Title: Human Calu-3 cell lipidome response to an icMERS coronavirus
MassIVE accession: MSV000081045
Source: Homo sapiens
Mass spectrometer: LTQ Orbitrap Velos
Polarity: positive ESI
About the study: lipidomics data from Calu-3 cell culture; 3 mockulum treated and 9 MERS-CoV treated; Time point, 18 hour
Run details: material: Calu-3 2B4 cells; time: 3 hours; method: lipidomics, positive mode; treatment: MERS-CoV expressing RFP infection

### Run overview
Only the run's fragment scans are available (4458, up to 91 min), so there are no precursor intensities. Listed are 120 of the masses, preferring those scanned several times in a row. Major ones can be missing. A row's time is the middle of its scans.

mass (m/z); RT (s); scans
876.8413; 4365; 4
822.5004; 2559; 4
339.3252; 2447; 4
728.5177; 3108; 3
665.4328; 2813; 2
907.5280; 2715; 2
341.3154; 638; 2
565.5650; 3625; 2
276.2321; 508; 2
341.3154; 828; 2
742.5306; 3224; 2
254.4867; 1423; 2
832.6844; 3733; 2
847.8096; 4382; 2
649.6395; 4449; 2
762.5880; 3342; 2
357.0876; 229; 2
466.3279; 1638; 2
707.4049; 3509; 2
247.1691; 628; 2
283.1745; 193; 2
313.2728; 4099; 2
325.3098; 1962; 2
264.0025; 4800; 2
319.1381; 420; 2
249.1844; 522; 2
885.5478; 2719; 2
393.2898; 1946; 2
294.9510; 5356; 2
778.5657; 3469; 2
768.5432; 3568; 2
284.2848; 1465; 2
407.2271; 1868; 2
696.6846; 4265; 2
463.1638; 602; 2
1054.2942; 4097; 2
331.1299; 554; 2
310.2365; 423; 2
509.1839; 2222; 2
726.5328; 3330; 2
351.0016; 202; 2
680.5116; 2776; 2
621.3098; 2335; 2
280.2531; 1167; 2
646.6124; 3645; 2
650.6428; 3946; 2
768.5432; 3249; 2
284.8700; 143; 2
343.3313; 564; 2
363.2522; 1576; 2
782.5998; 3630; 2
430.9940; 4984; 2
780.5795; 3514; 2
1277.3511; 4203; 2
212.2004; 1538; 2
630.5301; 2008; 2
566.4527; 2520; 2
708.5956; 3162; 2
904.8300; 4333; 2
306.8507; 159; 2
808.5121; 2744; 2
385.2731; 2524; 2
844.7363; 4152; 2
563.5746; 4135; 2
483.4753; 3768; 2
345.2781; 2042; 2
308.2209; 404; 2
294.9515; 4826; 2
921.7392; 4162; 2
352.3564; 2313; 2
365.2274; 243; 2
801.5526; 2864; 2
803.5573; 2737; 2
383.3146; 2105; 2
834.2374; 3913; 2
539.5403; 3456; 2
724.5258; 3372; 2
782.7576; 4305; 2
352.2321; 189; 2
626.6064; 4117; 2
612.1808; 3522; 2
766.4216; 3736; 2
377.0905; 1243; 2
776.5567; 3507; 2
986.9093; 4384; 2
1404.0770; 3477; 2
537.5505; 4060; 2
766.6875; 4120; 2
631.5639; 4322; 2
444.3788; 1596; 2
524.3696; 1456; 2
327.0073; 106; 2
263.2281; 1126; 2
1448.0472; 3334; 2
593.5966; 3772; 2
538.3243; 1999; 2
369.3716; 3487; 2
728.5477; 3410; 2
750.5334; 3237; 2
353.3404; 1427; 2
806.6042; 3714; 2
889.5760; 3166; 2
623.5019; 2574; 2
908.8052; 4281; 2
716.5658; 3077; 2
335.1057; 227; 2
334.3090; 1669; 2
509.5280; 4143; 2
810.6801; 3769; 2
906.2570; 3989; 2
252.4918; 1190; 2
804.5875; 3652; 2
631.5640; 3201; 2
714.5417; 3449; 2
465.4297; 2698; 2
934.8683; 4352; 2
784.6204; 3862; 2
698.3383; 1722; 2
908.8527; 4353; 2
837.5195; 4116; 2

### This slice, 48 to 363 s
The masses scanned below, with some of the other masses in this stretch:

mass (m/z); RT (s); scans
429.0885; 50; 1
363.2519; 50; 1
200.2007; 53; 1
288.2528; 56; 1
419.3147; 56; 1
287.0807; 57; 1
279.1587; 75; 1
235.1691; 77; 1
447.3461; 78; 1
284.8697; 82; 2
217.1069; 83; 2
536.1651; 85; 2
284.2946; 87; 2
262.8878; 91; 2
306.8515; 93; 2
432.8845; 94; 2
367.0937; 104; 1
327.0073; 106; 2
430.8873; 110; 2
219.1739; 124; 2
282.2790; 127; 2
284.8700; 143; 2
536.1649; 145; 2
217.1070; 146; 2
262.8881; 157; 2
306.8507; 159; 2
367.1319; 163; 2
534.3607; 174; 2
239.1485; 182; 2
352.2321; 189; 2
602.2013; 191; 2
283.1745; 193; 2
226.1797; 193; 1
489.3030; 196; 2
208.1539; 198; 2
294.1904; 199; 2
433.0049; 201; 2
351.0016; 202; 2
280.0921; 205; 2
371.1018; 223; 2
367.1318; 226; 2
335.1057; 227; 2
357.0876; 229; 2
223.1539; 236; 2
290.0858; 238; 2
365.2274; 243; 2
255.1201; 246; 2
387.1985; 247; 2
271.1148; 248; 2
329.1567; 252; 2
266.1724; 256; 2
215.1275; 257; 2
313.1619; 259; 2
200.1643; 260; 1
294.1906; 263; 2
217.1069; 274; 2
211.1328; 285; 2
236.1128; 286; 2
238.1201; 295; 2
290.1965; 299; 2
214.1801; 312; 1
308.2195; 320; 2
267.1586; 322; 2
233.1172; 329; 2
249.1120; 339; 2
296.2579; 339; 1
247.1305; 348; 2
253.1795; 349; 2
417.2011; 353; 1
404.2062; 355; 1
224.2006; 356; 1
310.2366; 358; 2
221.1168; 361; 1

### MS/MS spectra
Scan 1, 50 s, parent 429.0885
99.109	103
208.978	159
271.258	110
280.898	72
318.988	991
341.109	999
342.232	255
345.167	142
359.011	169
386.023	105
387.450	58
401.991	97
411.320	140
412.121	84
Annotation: Likely siloxane background ion. This scan alone may not settle the call. Estimated probability 0.93.

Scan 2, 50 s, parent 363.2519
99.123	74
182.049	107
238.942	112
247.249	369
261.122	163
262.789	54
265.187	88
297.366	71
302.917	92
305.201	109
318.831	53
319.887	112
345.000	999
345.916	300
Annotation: Ion formula probably C22H35O4+. This scan alone may not settle the call. Much of the strong signal is not assigned to this ion.

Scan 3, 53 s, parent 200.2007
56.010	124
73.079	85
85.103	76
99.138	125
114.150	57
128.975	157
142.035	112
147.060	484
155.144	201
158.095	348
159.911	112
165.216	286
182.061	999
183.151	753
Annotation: Ion formula probably C12H26NO+. This scan alone may not settle the call. Much of the strong signal is not assigned to this ion.

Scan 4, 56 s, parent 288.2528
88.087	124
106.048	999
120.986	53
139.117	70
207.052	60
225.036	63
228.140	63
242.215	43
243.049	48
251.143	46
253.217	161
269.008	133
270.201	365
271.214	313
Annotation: Ion formula probably C16H34NO3+. Much of the strong signal is not assigned to this ion.

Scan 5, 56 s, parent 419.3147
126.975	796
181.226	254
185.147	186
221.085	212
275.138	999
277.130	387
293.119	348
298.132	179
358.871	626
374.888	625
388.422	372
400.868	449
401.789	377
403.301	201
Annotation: Ion formula probably C26H43O4+. Much of the strong signal is not assigned to this ion.

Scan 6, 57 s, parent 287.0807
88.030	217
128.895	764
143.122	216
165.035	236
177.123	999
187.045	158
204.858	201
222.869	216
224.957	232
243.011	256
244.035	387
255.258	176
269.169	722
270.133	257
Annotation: Ion formula probably C9H21O6P2+. This scan alone may not settle the call.

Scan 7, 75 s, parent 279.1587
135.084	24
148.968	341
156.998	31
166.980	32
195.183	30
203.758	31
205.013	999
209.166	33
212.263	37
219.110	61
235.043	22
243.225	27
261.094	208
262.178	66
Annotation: Composition C16H23O4+; not identified further. This scan alone may not settle the call. Much of the strong signal is not assigned to this ion.

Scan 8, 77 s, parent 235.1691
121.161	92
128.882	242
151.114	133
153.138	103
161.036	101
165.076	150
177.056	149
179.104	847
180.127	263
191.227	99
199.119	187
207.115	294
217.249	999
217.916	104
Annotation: Ion formula probably C15H23O2+. This scan alone may not settle the call.

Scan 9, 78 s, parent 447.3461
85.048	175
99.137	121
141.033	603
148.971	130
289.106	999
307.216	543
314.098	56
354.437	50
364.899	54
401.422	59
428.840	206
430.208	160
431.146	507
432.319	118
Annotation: Ion formula probably C28H47O4+. This scan alone may not settle the call. Much of the strong signal is not assigned to this ion.

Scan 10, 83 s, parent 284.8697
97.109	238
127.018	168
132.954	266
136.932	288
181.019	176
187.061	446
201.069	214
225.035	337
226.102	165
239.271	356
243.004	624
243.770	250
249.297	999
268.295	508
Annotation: Likely inorganic or metal-containing ion. This scan alone may not settle the call. Estimated probability 0.78.

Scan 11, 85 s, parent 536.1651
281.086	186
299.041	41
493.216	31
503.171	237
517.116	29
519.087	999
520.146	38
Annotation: Likely siloxane background ion. This scan alone may not settle the call. Estimated probability 0.93.

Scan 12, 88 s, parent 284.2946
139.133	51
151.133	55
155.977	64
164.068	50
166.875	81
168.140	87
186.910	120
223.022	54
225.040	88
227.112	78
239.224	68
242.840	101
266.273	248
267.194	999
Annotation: Ion formula probably C18H38NO+.

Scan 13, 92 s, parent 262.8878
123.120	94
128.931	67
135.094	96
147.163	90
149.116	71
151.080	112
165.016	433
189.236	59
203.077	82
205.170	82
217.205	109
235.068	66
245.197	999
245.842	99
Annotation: Likely inorganic or metal-containing ion. This scan alone may not settle the call. Estimated probability 0.78.

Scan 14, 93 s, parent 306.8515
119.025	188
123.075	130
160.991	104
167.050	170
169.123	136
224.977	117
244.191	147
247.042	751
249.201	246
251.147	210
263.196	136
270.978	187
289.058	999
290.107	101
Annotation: Likely inorganic or metal-containing ion. This scan alone may not settle the call. Estimated probability 0.78.

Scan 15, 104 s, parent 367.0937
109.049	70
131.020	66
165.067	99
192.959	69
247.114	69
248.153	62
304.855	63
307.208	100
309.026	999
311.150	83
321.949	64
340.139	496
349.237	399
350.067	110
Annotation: Precursor loses NH3 to 350.067. Low-mass fragments fit 109.049 C3H9O4+.

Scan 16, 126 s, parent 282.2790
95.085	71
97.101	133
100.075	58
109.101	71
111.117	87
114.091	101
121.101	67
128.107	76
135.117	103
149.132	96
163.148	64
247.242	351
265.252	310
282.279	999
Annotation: [M+H]+ of FA 18:1 amide, C18H35NO; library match, given at the level the spectrum supports. Double-bond position and branching are not determined.
Fragment ions:
- 95.085 C7H11+ loss of C11H25NO
- 97.101 C7H13+ loss of C11H23NO
- 100.075 C5H10NO+ loss of C13H26
- 109.101 C8H13+ loss of C10H23NO
- 111.117 C8H15+ loss of C10H21NO
- 114.091 C6H12NO+ loss of C12H24
- 121.101 C9H13+
- 128.107 C7H14NO+ loss of C11H22
- 135.117 C10H15+
- 149.132 C11H17+
- 247.242 C18H31+ loss of H2O + NH3
- 265.252 C18H33O+ loss of NH3
- 282.279 precursor

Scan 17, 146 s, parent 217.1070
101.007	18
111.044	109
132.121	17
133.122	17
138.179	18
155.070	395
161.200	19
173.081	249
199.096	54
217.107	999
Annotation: Best formula C10H16O5 as [M+H]+; not identified further.
Fragment ions:
- 111.044 C6H7O2+ loss of C4H10O3
- 133.122 C7H17O2+ loss of C3O3
- 155.070 C8H11O3+ loss of C2H6O2
- 173.081 C8H13O4+ loss of C2H4O
- 199.096 C10H15O4+ loss of H2O
- 217.107 precursor

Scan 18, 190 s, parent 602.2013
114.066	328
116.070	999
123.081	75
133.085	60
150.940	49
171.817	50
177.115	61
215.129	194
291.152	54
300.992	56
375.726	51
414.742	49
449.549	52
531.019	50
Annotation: Low-mass fragments fit 123.081 C8H11O+, 116.070 C5H10NO2+, 114.066 C4H8N3O+.

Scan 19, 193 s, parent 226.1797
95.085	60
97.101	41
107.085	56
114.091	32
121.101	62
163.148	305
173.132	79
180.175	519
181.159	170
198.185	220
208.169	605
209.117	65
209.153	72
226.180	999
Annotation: Composition C13H24NO2+; not identified further. Estimated probability 1.00.
Fragment ions:
- 95.085 C7H11+ loss of C6H13NO2
- 97.101 C7H13+ loss of C6H11NO2
- 107.085 C8H11+ loss of C5H13NO2
- 114.091 C6H12NO+ loss of C7H12O
- 121.101 C9H13+ loss of C4H11NO2
- 163.148 C12H19+ loss of CH5NO2
- 173.132 C13H17+ loss of 2 H2O + NH3
- 180.175 C12H22N+ loss of CH2O2
- 181.159 C12H21O+ loss of CH3NO
- 198.185 C12H24NO+ loss of CO
- 208.169 C13H22NO+ loss of H2O
- 209.153 C13H21O2+ loss of NH3
- 226.180 precursor

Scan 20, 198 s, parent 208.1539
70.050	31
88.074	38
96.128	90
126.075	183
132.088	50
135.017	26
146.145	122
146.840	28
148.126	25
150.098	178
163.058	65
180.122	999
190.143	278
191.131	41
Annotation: Ion formula probably C9H22NO4+. Estimated probability 0.82.
Fragment ions:
- 180.122 C7H18NO4+ loss of C2H4
- 190.143 C9H20NO3+ loss of H2O

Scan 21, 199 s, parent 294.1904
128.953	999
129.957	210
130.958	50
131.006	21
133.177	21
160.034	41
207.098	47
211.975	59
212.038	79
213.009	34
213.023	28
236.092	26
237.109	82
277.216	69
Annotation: Ion formula probably C13H28NO6+. This scan alone may not settle the call. Much of the strong signal is not assigned to this ion.

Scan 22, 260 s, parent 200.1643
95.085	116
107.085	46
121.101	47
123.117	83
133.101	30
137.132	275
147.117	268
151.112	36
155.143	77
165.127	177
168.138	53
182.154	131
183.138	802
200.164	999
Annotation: Composition C11H22NO2+; not identified further. Estimated probability 0.97.
Fragment ions:
- 95.085 C7H11+ loss of C4H11NO2
- 107.085 C8H11+
- 121.101 C9H13+
- 123.117 C9H15+ loss of C2H7NO2
- 137.132 C10H17+ loss of CH5NO2
- 147.117 C11H15+ loss of 2 H2O + NH3
- 151.112 C10H15O+
- 155.143 C10H19O+ loss of CH3NO
- 165.127 C11H17O+ loss of H2O + NH3
- 168.138 C10H18NO+ loss of CH4O
- 182.154 C11H20NO+ loss of H2O
- 183.138 C11H19O2+ loss of NH3
- 200.164 precursor

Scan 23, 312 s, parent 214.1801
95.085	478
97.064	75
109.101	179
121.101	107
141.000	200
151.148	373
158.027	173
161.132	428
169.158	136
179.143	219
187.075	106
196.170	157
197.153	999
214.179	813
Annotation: Composition C12H24NO2+; not identified further. Estimated probability 0.99.
Fragment ions:
- 95.085 C7H11+ loss of C5H13NO2
- 97.064 C6H9O+ loss of C6H15NO
- 109.101 C8H13+ loss of C4H11NO2
- 121.101 C9H13+
- 151.148 C11H19+ loss of CH5NO2
- 161.132 C12H17+ loss of 2 H2O + NH3
- 169.158 C11H21O+ loss of CH3NO
- 179.143 C12H19O+ loss of H2O + NH3
- 196.170 C12H22NO+ loss of H2O
- 197.153 C12H21O2+ loss of NH3
- 214.179 precursor

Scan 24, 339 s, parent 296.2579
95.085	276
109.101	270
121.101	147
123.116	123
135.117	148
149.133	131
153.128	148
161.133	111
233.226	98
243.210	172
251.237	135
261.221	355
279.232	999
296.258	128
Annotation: Composition C18H34NO2+; not identified further. Estimated probability 1.00.
Fragment ions:
- 95.085 C7H11+
- 109.101 C8H13+ loss of C10H21NO2
- 121.101 C9H13+ loss of C9H21NO2
- 123.116 C9H15+ loss of C9H19NO2
- 135.117 C10H15+ loss of C8H19NO2
- 149.133 C11H17+ loss of C7H17NO2
- 153.128 C10H17O+ loss of C8H17NO
- 161.133 C12H17+
- 233.226 C17H29+ loss of CH5NO2
- 243.210 C18H27+ loss of 2 H2O + NH3
- 251.237 C17H31O+ loss of CH3NO
- 261.221 C18H29O+ loss of H2O + NH3
- 279.232 C18H31O2+ loss of NH3
- 296.258 precursor

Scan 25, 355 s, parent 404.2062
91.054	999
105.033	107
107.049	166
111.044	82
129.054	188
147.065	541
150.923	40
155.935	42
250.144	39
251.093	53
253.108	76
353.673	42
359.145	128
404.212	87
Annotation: Composition C22H30NO6+; not identified further. Estimated probability 0.94.
Fragment ions:
- 91.054 C7H7+
- 105.033 C7H5O+
- 107.049 C7H7O+
- 111.044 C6H7O2+
- 129.054 C6H9O3+
- 147.065 C6H11O4+
- 253.108 C13H17O5+ loss of C9H13NO

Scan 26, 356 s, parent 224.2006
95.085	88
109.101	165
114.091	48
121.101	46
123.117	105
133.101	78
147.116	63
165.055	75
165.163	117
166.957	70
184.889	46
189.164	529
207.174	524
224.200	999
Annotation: Composition C14H26NO+; not identified further. Estimated probability 0.99.
Fragment ions:
- 95.085 C7H11+ loss of C7H15NO
- 109.101 C8H13+ loss of C6H13NO
- 114.091 C6H12NO+ loss of C8H14
- 121.101 C9H13+ loss of C5H13NO
- 123.117 C9H15+ loss of C5H11NO
- 147.116 C11H15+
- 165.163 C12H21+ loss of C2H5NO
- 189.164 C14H21+ loss of H2O + NH3
- 207.174 C14H23O+ loss of NH3
- 224.200 precursor

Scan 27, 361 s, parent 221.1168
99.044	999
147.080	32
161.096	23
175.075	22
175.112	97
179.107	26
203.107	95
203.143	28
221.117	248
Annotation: Composition C13H17O3+; not identified further. Estimated probability 1.00.
Fragment ions:
- 99.044 C5H7O2+ loss of C8H10O
- 175.112 C12H15O+ loss of CH2O2
- 203.107 C13H15O2+ loss of H2O
- 221.117 precursor

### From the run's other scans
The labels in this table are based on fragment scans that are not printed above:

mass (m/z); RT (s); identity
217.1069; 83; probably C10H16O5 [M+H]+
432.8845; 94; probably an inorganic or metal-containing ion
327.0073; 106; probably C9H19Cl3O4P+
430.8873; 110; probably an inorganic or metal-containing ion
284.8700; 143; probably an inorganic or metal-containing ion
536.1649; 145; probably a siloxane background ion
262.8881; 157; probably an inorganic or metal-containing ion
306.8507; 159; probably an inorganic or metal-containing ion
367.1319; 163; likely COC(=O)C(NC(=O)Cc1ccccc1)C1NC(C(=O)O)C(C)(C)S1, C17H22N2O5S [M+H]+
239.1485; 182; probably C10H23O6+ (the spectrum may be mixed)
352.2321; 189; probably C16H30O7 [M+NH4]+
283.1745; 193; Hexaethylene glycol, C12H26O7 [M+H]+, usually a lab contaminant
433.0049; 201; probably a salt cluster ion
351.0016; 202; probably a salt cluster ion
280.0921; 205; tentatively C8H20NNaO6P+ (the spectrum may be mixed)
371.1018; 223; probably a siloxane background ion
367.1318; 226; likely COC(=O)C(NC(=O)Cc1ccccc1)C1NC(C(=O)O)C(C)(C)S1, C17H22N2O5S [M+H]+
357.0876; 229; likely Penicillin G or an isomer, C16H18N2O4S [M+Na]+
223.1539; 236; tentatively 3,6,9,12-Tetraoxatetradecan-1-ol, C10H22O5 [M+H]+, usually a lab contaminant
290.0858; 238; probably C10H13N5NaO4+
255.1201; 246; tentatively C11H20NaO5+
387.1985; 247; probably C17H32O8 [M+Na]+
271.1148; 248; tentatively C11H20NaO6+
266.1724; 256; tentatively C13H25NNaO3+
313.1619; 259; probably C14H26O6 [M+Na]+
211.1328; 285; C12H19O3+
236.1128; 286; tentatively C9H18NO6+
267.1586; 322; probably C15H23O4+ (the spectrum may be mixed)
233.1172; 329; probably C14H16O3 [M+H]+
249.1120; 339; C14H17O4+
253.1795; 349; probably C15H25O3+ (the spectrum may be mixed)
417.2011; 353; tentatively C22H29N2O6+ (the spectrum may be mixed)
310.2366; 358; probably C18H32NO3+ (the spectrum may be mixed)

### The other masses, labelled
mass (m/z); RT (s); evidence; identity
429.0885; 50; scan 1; probably a siloxane background ion
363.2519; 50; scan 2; tentatively C22H35O4+ (the spectrum may be mixed)
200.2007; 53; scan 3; tentatively C12H26NO+ (the spectrum may be mixed)
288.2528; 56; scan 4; tentatively C16H34NO3+ (the spectrum may be mixed)
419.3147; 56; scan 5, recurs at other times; tentatively C26H43O4+ (the spectrum may be mixed) (perhaps background, or a peak's tail)
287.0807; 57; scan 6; tentatively C9H21O6P2+
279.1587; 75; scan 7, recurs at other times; probably C16H23O4+ (the spectrum may be mixed) (perhaps background, or a peak's tail)
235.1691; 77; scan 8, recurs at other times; tentatively C15H23O2+ (perhaps background, or a peak's tail)
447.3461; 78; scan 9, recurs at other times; tentatively C28H47O4+ (the spectrum may be mixed) (perhaps background, or a peak's tail)
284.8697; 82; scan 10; probably an inorganic or metal-containing ion
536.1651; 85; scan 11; probably a siloxane background ion
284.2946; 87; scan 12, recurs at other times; tentatively C18H38NO+ (perhaps background, or a peak's tail)
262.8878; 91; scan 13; probably an inorganic or metal-containing ion
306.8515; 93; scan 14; probably an inorganic or metal-containing ion
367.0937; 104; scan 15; unknown
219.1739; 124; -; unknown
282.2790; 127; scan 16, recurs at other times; putatively FA 18:1 amide, C18H35NO [M+H]+, usually a lab contaminant (perhaps background, or a peak's tail)
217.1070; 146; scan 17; probably C10H16O5 [M+H]+
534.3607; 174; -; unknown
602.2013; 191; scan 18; unknown
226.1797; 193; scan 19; C13H24NO2+
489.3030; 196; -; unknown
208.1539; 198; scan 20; tentatively C9H22NO4+
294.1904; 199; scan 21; tentatively C13H28NO6+ (the spectrum may be mixed)
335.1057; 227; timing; probably [M+H]+ of the molecule that gives 357.0876 (likely Penicillin G or an isomer)
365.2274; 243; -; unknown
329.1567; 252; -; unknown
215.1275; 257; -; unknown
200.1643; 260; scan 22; C11H22NO2+
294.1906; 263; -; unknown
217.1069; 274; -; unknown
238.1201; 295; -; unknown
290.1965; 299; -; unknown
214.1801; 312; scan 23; C12H24NO2+
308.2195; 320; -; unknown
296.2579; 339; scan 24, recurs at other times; C18H34NO2+ (perhaps background, or a peak's tail)
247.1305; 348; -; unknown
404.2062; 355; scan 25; C22H30NO6+
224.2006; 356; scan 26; C14H26NO+
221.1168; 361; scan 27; C13H17O3+

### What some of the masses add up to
- At 229 s, 2 masses probably come from one molecule, likely Penicillin G or an isomer (C16H18N2O4S): 357.0876 [M+Na]+ and 335.1057 [M+H]+.